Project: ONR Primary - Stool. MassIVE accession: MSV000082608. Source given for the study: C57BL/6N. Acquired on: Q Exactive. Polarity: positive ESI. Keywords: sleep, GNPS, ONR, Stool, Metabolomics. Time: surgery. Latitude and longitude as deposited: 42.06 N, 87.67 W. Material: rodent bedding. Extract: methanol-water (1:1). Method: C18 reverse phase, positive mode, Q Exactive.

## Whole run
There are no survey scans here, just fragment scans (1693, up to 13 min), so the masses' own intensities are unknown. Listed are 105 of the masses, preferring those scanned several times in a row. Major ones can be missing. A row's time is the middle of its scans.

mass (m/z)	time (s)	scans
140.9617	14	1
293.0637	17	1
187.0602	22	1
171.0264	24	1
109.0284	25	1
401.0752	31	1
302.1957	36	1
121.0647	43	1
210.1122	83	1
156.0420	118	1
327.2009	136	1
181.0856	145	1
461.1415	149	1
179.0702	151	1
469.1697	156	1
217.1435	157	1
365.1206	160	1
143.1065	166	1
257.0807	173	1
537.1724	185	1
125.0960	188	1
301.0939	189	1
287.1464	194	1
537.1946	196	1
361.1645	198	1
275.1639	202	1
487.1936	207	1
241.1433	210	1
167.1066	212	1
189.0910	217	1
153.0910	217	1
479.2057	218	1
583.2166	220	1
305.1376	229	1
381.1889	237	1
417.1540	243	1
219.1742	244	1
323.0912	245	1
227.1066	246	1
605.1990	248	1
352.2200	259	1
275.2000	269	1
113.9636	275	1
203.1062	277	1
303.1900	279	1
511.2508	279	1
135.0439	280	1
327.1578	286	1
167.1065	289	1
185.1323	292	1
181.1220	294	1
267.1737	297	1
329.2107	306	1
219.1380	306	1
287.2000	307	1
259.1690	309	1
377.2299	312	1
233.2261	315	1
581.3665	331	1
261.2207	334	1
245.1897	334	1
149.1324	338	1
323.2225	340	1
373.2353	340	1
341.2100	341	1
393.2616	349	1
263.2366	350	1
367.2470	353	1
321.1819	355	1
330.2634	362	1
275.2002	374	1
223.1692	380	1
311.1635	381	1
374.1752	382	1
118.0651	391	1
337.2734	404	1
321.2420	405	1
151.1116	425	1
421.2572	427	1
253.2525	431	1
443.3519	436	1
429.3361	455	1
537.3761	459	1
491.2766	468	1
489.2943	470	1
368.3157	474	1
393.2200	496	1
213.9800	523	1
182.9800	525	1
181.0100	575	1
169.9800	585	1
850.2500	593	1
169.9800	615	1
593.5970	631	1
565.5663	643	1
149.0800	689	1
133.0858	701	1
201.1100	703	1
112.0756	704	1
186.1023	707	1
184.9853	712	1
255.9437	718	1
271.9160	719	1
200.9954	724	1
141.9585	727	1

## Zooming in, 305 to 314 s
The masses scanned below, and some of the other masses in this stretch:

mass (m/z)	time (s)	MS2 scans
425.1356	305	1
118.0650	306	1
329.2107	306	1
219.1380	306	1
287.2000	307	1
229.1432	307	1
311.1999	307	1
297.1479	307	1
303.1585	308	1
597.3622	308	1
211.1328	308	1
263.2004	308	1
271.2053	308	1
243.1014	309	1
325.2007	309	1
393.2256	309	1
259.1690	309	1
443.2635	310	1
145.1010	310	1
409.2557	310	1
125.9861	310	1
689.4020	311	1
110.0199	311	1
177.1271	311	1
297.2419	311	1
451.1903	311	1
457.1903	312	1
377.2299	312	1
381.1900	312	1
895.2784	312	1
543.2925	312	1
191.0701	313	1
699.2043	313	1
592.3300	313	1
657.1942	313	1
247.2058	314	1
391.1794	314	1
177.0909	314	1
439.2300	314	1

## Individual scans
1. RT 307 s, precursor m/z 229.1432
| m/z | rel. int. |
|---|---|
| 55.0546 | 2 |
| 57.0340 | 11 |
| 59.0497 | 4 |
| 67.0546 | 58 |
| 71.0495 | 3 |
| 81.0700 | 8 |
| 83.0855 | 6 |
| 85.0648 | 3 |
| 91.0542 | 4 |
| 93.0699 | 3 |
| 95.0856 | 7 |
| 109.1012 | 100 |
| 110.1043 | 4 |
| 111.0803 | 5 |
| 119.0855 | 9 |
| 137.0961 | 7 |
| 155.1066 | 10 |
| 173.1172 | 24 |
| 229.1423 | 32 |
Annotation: Likely formula C12H20O4 ([M+H]+, ion C12H21O4+). Estimated probability 0.96.
Peak assignments: 57.0340 C3H5O+ | 59.0497 C3H7O+ | 67.0546 C5H7+ | 81.0700 C6H9+ | 83.0855 C6H11+ | 91.0542 C7H7+ | 95.0856 C7H11+ | 109.1012 C8H13+ | 111.0803 C7H11O+ | 119.0855 C9H11+ | 137.0961 C9H13O+ | 155.1066 C9H15O2+ | 173.1172 C9H17O3+ | 229.1423 precursor

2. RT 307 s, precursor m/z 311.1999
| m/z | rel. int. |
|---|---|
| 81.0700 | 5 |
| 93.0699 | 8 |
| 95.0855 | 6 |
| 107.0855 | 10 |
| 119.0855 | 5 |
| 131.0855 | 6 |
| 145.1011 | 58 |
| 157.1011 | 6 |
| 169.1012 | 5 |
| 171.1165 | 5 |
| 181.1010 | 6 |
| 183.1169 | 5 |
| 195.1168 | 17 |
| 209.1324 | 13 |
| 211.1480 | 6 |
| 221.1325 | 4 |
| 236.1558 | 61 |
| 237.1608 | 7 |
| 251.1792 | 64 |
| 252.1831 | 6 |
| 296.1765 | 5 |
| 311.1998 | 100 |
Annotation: Composition C21H27O2+; not identified further. Estimated probability 1.00.
Structure candidates, most likely first: Methyl 7,15-dihydroxydehydroabietate, COC(=O)C1(C)CCCC2(C)c3ccc(C(C)(C)O)cc3C(O)CC12 as [M+H-2H2O]+: 20% | COC(=O)C1(C)CCCC2(C)C1=CC(O)c1cc(C(C)C)ccc12 as [M+H-H2O]+: 17% | not listed: 63%
Peak assignments: 81.0700 C6H9+ | 93.0699 C7H9+ | 95.0855 C7H11+ | 107.0855 C8H11+ | 119.0855 C9H11+ | 131.0855 C10H11+ | 145.1011 C11H13+ | 157.1011 C12H13+ | 169.1012 C13H13+ | 171.1165 C13H15+ | 181.1010 C14H13+ | 183.1169 C14H15+ | 195.1168 C15H15+ | 209.1324 C16H17+ | 211.1480 C16H19+ | 221.1325 C17H17+ | 236.1558 C18H20+• | 251.1792 C19H23+ | 311.1998 precursor

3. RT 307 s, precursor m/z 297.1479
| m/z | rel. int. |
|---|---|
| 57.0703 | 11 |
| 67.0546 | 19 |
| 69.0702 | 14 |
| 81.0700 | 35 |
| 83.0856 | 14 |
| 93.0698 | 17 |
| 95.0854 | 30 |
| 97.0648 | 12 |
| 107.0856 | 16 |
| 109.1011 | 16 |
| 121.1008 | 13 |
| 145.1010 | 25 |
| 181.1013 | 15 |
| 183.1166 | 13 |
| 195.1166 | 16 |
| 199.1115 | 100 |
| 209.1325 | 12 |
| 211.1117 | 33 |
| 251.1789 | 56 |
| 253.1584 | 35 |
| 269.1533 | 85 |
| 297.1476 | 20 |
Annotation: Composition C19H21O3+; not identified further. Estimated probability 1.00.
Peak assignments: 57.0703 C4H9+ | 67.0546 C5H7+ | 69.0702 C5H9+ | 81.0700 C6H9+ | 83.0856 C6H11+ | 93.0698 C7H9+ | 95.0854 C7H11+ | 97.0648 C6H9O+ | 107.0856 C8H11+ | 109.1011 C8H13+ | 121.1008 C9H13+ | 145.1010 C11H13+ | 181.1013 C14H13+ | 183.1166 C14H15+ | 195.1166 C15H15+ | 199.1115 C14H15O+ | 209.1325 C16H17+ | 211.1117 C15H15O+ | 253.1584 C18H21O+ | 269.1533 C18H21O2+ | 297.1476 precursor

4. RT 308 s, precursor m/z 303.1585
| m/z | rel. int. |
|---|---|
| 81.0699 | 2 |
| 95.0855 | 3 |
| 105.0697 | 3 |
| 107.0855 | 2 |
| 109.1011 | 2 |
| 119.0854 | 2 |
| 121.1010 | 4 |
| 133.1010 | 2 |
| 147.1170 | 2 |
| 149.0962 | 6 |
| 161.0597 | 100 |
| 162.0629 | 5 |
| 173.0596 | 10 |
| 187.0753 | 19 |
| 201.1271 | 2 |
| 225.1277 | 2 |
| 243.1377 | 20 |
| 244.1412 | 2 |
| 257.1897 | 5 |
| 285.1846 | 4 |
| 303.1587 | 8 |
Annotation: Likely formula C18H22O4 ([M+H]+, ion C18H23O4+). Estimated probability 0.76.
Structure candidates for C18H22O4 [M+H]+, most likely first: COC(=O)C1(C)CCCC2(C)c3ccc(O)cc3C(=O)CC12: 10% | COC(=O)C1(C)CCCC2(C)c3cc(O)c(O)cc3C=CC12: 8% | COC(=O)C1(C)CCCC2(C)c3cc(O)ccc3C(=O)CC12 (in silico): 3% | not listed: 79%
Peak assignments: 149.0962 C10H13O+ | 161.0597 C10H9O2+ | 173.0596 C11H9O2+ | 187.0753 C12H11O2+ | 243.1377 C16H19O2+ | 303.1587 precursor

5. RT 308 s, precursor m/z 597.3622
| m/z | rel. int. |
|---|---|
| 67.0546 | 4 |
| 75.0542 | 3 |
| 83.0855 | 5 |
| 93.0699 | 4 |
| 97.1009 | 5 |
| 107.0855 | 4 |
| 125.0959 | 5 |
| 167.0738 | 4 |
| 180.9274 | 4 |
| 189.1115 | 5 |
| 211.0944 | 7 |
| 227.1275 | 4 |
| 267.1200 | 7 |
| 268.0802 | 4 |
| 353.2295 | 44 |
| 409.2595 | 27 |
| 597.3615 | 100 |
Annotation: Likely formula C30H54O10 ([M+Na]+, ion C30H54NaO10+). Estimated probability 0.85.
Peak assignments: 67.0546 C5H7+ | 83.0855 C6H11+ | 93.0699 C7H9+ | 97.1009 C7H13+ | 107.0855 C8H11+ | 125.0959 C8H13O+ | 189.1115 C9H17O4+ | 211.0944 C9H16NaO4+ | 227.1275 C12H19O4+ | 267.1200 C12H20NaO5+ | 353.2295 C18H34NaO5+ | 409.2595 C23H37O6+ | 597.3615 precursor

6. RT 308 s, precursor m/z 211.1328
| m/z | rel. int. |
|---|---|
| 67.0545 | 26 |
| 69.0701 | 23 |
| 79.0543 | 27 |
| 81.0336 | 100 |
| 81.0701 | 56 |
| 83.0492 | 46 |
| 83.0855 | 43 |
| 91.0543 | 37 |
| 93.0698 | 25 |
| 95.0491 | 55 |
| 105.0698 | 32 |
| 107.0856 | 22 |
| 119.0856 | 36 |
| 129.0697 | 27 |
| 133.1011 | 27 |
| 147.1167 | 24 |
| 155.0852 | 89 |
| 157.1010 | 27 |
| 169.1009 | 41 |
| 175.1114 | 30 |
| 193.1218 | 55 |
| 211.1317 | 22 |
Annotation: Composition C12H19O3+; not identified further. Estimated probability 1.00.
Peak assignments: 67.0545 C5H7+ | 69.0701 C5H9+ | 79.0543 C6H7+ | 81.0336 C5H5O+ | 81.0701 C6H9+ | 83.0492 C5H7O+ | 83.0855 C6H11+ | 91.0543 C7H7+ | 93.0698 C7H9+ | 95.0491 C6H7O+ | 105.0698 C8H9+ | 107.0856 C8H11+ | 119.0856 C9H11+ | 129.0697 C10H9+ | 133.1011 C10H13+ | 147.1167 C11H15+ | 157.1010 C12H13+ | 175.1114 C12H15O+ | 193.1218 C12H17O2+ | 211.1317 precursor

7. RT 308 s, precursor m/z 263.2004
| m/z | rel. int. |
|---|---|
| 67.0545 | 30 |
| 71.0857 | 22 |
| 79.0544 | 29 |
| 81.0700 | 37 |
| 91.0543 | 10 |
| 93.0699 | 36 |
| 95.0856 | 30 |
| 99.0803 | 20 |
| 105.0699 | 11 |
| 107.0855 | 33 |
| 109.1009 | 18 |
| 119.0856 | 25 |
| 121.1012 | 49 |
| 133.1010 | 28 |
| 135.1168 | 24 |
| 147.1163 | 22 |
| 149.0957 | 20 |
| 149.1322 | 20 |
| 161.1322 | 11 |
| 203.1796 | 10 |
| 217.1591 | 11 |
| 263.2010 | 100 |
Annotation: A weak lead: FA 17:3;O, C17H28O3, [M+H-H2O]+. Estimated probability 0.55.
Peak assignments: 67.0545 C5H7+ | 71.0857 C5H11+ | 79.0544 C6H7+ | 81.0700 C6H9+ | 91.0543 C7H7+ | 93.0699 C7H9+ | 95.0856 C7H11+ | 99.0803 C6H11O+ | 105.0699 C8H9+ | 107.0855 C8H11+ | 109.1009 C8H13+ | 119.0856 C9H11+ | 121.1012 C9H13+ | 133.1010 C10H13+ | 135.1168 C10H15+ | 147.1163 C11H15+ | 149.0957 C10H13O+ | 149.1322 C11H17+ | 161.1322 C12H17+ | 203.1796 C15H23+ | 217.1591 C15H21O+ | 263.2010 precursor

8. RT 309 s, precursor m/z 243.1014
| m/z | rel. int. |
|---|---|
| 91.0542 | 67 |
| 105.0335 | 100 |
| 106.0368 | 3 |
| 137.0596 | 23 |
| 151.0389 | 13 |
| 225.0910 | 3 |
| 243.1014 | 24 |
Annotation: Composition C15H15O3+; not identified further. Estimated probability 1.00.
Peak assignments: 91.0542 C7H7+ | 105.0335 C7H5O+ | 137.0596 C8H9O2+ | 151.0389 C8H7O3+ | 243.1014 precursor

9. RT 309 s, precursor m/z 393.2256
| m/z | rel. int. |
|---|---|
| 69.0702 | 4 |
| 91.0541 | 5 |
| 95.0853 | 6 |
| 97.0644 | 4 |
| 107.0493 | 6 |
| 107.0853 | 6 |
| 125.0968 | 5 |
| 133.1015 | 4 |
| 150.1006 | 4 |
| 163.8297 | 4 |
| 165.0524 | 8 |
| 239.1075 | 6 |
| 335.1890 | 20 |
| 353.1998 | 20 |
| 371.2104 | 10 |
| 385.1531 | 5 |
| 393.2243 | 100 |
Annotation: Low-mass fragments fit 133.1015 C10H13+, 107.0853 C8H11+, 107.0493 C7H7O+, 97.0644 C6H9O+, 95.0853 C7H11+, 91.0541 C7H7+, 69.0702 C5H9+. Commonly read as 91.0541 (benzyl or tropylium), though other structures fit. No confident formula. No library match.

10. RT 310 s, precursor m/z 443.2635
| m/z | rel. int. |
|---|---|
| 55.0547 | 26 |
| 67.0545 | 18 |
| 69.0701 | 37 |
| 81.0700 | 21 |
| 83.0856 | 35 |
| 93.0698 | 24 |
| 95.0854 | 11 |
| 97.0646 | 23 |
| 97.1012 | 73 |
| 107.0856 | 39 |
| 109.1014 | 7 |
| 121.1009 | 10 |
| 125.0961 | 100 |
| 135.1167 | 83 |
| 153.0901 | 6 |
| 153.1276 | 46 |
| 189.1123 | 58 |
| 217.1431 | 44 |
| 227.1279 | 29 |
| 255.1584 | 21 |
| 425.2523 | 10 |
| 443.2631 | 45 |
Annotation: Composition C23H39O8+; not identified further. Estimated probability 0.93.
Peak assignments: 55.0547 C4H7+ | 67.0545 C5H7+ | 69.0701 C5H9+ | 81.0700 C6H9+ | 83.0856 C6H11+ | 93.0698 C7H9+ | 95.0854 C7H11+ | 97.0646 C6H9O+ | 97.1012 C7H13+ | 107.0856 C8H11+ | 109.1014 C8H13+ | 121.1009 C9H13+ | 125.0961 C8H13O+ | 135.1167 C10H15+ | 153.0901 C9H13O2+ | 153.1276 C10H17O+ | 189.1123 C9H17O4+ | 217.1431 C11H21O4+ | 227.1279 C12H19O4+ | 255.1584 C14H23O4+ | 425.2523 C23H37O7+ | 443.2631 precursor

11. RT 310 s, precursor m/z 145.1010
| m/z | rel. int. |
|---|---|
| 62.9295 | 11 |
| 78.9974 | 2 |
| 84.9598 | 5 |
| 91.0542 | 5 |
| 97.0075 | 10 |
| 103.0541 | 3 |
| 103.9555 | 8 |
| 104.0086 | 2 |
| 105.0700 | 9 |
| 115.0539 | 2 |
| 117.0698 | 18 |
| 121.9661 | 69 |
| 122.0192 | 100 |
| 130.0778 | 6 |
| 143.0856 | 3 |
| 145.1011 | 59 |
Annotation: Best ion formula, uncertain: C11H13+. Possibly formed in the source. Much of the strong signal is not assigned to this ion.

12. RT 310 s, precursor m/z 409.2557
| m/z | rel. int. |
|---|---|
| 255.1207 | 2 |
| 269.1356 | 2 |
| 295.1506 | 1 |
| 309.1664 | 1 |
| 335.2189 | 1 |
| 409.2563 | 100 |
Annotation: Best ion formula, uncertain: C21H38NaO6+. Estimated probability 0.89.
Peak assignments: 255.1207 C11H20NaO5+ | 269.1356 C12H22NaO5+ | 295.1506 C14H24NaO5+ | 309.1664 C15H26NaO5+ | 335.2189 C18H32NaO4+ | 409.2563 precursor

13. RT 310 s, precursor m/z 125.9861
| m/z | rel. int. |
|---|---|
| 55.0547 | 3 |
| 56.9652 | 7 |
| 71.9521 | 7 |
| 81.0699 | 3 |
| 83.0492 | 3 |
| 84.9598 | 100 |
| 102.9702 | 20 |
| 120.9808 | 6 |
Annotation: Likely calcium adduct ion: CaC3H4NO2+. Estimated probability 0.65.

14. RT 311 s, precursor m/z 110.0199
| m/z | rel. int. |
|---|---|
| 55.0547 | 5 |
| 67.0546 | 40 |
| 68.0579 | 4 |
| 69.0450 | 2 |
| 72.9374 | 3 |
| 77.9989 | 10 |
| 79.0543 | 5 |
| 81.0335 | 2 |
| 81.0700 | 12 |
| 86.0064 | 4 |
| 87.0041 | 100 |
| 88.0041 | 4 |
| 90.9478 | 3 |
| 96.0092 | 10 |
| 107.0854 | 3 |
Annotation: No confident formula. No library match.

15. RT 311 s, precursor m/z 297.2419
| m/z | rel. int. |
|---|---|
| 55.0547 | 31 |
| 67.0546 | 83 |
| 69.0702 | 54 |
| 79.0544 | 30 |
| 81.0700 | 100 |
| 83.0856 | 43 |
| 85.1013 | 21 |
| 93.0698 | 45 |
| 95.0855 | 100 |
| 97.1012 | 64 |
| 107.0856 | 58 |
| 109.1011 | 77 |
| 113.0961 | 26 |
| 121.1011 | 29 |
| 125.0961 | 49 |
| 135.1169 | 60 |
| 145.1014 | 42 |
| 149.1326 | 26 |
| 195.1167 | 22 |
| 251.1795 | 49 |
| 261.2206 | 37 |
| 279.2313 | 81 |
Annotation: A weak lead: FA 18:1;O2, C18H34O4, [M+H-H2O]+. Estimated probability 0.54.
Peak assignments: 55.0547 C4H7+ | 67.0546 C5H7+ | 69.0702 C5H9+ | 79.0544 C6H7+ | 81.0700 C6H9+ | 83.0856 C6H11+ | 85.1013 C6H13+ | 93.0698 C7H9+ | 95.0855 C7H11+ | 97.1012 C7H13+ | 107.0856 C8H11+ | 109.1011 C8H13+ | 113.0961 C7H13O+ | 121.1011 C9H13+ | 125.0961 C8H13O+ | 135.1169 C10H15+ | 145.1014 C11H13+ | 149.1326 C11H17+ | 261.2206 C18H29O+ | 279.2313 C18H31O2+

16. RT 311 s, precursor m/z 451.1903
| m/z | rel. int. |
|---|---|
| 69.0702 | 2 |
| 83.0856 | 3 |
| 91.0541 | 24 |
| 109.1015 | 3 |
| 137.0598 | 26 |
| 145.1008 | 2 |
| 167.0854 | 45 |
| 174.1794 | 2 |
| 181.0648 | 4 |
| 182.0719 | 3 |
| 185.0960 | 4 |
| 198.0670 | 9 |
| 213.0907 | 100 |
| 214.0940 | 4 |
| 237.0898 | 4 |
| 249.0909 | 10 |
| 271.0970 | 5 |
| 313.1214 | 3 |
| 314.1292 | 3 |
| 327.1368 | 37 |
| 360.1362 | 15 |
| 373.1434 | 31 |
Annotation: Mass differences fit C6H6 to 373.1434. Formula candidates: C30H27O4+ 0.78. Assuming C30H27O4+: peaks explained: 373.1434 C24H21O4+, 327.1368 C23H19O2+, 271.0970 C16H15O4+, 249.0909 C17H13O2+, 213.0907 C14H13O2+, 181.0648 C13H9O+, 167.0854 C13H11+, 137.0598 C8H9O2+, 91.0541 C7H7+. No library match.

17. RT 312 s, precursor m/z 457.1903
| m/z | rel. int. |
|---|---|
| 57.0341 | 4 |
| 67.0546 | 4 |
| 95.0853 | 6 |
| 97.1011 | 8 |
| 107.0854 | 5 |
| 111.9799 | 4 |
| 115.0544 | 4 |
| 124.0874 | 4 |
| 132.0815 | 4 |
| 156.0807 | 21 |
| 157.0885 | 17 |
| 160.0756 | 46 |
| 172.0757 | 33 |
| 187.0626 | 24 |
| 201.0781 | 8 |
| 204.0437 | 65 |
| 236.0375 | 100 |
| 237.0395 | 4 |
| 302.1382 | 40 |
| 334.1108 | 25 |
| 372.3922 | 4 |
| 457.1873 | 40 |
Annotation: Low-mass fragments fit 156.0807 C11H10N+, 97.1011 C7H13+, 95.0853 C7H11+. Formula candidates: C23H29N4O4S+ 0.47. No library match.

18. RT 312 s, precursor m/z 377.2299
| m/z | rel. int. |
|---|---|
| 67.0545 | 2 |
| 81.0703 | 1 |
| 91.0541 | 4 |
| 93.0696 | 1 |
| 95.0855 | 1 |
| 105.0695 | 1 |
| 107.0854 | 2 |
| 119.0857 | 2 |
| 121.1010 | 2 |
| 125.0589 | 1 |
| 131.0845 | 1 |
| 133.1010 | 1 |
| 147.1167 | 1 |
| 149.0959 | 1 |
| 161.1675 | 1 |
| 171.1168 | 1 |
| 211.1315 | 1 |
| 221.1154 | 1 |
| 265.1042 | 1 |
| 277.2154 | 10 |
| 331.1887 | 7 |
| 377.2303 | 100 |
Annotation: Best ion formula, uncertain: C20H34NaO5+. Estimated probability 0.79.
Peak assignments: 67.0545 C5H7+ | 81.0703 C6H9+ | 91.0541 C7H7+ | 93.0696 C7H9+ | 95.0855 C7H11+ | 105.0695 C8H9+ | 107.0854 C8H11+ | 119.0857 C9H11+ | 121.1010 C9H13+ | 125.0589 C7H9O2+ | 131.0845 C10H11+ | 133.1010 C10H13+ | 147.1167 C11H15+ | 149.0959 C10H13O+ | 171.1168 C13H15+ | 221.1154 C11H18NaO3+ | 265.1042 C12H18NaO5+ | 277.2154 C18H29O2+ | 331.1887 C18H28NaO4+ | 377.2303 precursor

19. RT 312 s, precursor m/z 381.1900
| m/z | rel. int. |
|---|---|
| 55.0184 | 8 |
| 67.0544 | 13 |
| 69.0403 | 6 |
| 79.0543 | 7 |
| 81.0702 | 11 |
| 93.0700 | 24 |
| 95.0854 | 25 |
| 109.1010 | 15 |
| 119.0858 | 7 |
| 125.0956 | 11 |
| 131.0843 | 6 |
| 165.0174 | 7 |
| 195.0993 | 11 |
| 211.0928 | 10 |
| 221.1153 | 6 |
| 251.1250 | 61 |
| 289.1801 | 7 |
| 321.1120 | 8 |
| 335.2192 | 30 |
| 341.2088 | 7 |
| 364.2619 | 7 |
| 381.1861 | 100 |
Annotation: Low-mass fragments fit 119.0858 C9H11+, 109.1010 C8H13+, 95.0854 C7H11+, 93.0700 C7H9+, 81.0702 C6H9+, 79.0543 C6H7+, 67.0544 C5H7+, 55.0184 C3H3O+. No confident formula. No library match.

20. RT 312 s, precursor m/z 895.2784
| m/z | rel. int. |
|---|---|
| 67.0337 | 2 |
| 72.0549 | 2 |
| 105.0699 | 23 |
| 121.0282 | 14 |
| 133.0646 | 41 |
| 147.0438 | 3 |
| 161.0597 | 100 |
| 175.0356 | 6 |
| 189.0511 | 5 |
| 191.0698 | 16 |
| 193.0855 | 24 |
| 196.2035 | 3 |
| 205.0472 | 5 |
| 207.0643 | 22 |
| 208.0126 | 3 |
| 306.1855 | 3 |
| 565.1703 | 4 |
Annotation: Likely formula C46H48O17 ([M+Na]+, ion C46H48NaO17+). Estimated probability 0.86.
Peak assignments: 105.0699 C8H9+ | 121.0282 C7H5O2+ | 133.0646 C9H9O+ | 161.0597 C10H9O2+ | 175.0356 C8H8NaO3+ | 191.0698 C11H11O3+ | 193.0855 C11H13O3+ | 205.0472 C9H10NaO4+ | 207.0643 C11H11O4+ | 565.1703 C30H29O11+

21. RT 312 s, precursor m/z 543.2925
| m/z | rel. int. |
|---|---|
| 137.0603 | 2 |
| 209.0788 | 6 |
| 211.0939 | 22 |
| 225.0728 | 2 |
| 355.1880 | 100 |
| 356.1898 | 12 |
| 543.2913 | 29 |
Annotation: Likely formula C29H44O8 ([M+Na]+, ion C29H44NaO8+). Estimated probability 0.98.
Peak assignments: 209.0788 C9H14NaO4+ | 211.0939 C9H16NaO4+ | 355.1880 C20H28NaO4+ | 543.2913 precursor

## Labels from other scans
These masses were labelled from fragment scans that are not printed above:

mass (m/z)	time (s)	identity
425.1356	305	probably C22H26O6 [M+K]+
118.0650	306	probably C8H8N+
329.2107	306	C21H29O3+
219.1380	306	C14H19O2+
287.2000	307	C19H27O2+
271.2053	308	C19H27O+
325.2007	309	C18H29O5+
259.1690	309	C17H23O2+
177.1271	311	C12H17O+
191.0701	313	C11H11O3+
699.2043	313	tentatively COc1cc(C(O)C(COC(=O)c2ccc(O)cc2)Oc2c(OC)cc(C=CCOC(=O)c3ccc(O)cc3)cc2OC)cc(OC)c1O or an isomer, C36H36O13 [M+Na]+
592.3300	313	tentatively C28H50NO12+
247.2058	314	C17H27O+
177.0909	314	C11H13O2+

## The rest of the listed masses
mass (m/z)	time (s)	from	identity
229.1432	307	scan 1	probably C12H20O4 [M+H]+
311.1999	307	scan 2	C21H27O2+
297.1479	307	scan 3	C19H21O3+
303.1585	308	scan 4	probably C18H22O4 [M+H]+
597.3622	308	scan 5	probably C30H54O10 [M+Na]+
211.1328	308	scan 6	C12H19O3+
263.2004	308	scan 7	tentatively FA 17:3;O, C17H28O3 [M+H-H2O]+
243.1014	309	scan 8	C15H15O3+
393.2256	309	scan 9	no label
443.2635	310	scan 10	C23H39O8+
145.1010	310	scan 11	tentatively C11H13+ (the spectrum may be mixed)
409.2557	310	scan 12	tentatively C21H38NaO6+
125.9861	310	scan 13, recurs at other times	probably a calcium adduct ion (perhaps background, or a peak's tail)
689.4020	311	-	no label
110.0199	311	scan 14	no label
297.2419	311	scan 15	tentatively FA 18:1;O2, C18H34O4 [M+H-H2O]+
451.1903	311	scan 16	no label
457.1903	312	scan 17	no label
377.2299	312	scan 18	tentatively C20H34NaO5+
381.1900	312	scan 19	no label
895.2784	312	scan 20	probably C46H48O17 [M+Na]+
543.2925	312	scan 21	probably C29H44O8 [M+Na]+
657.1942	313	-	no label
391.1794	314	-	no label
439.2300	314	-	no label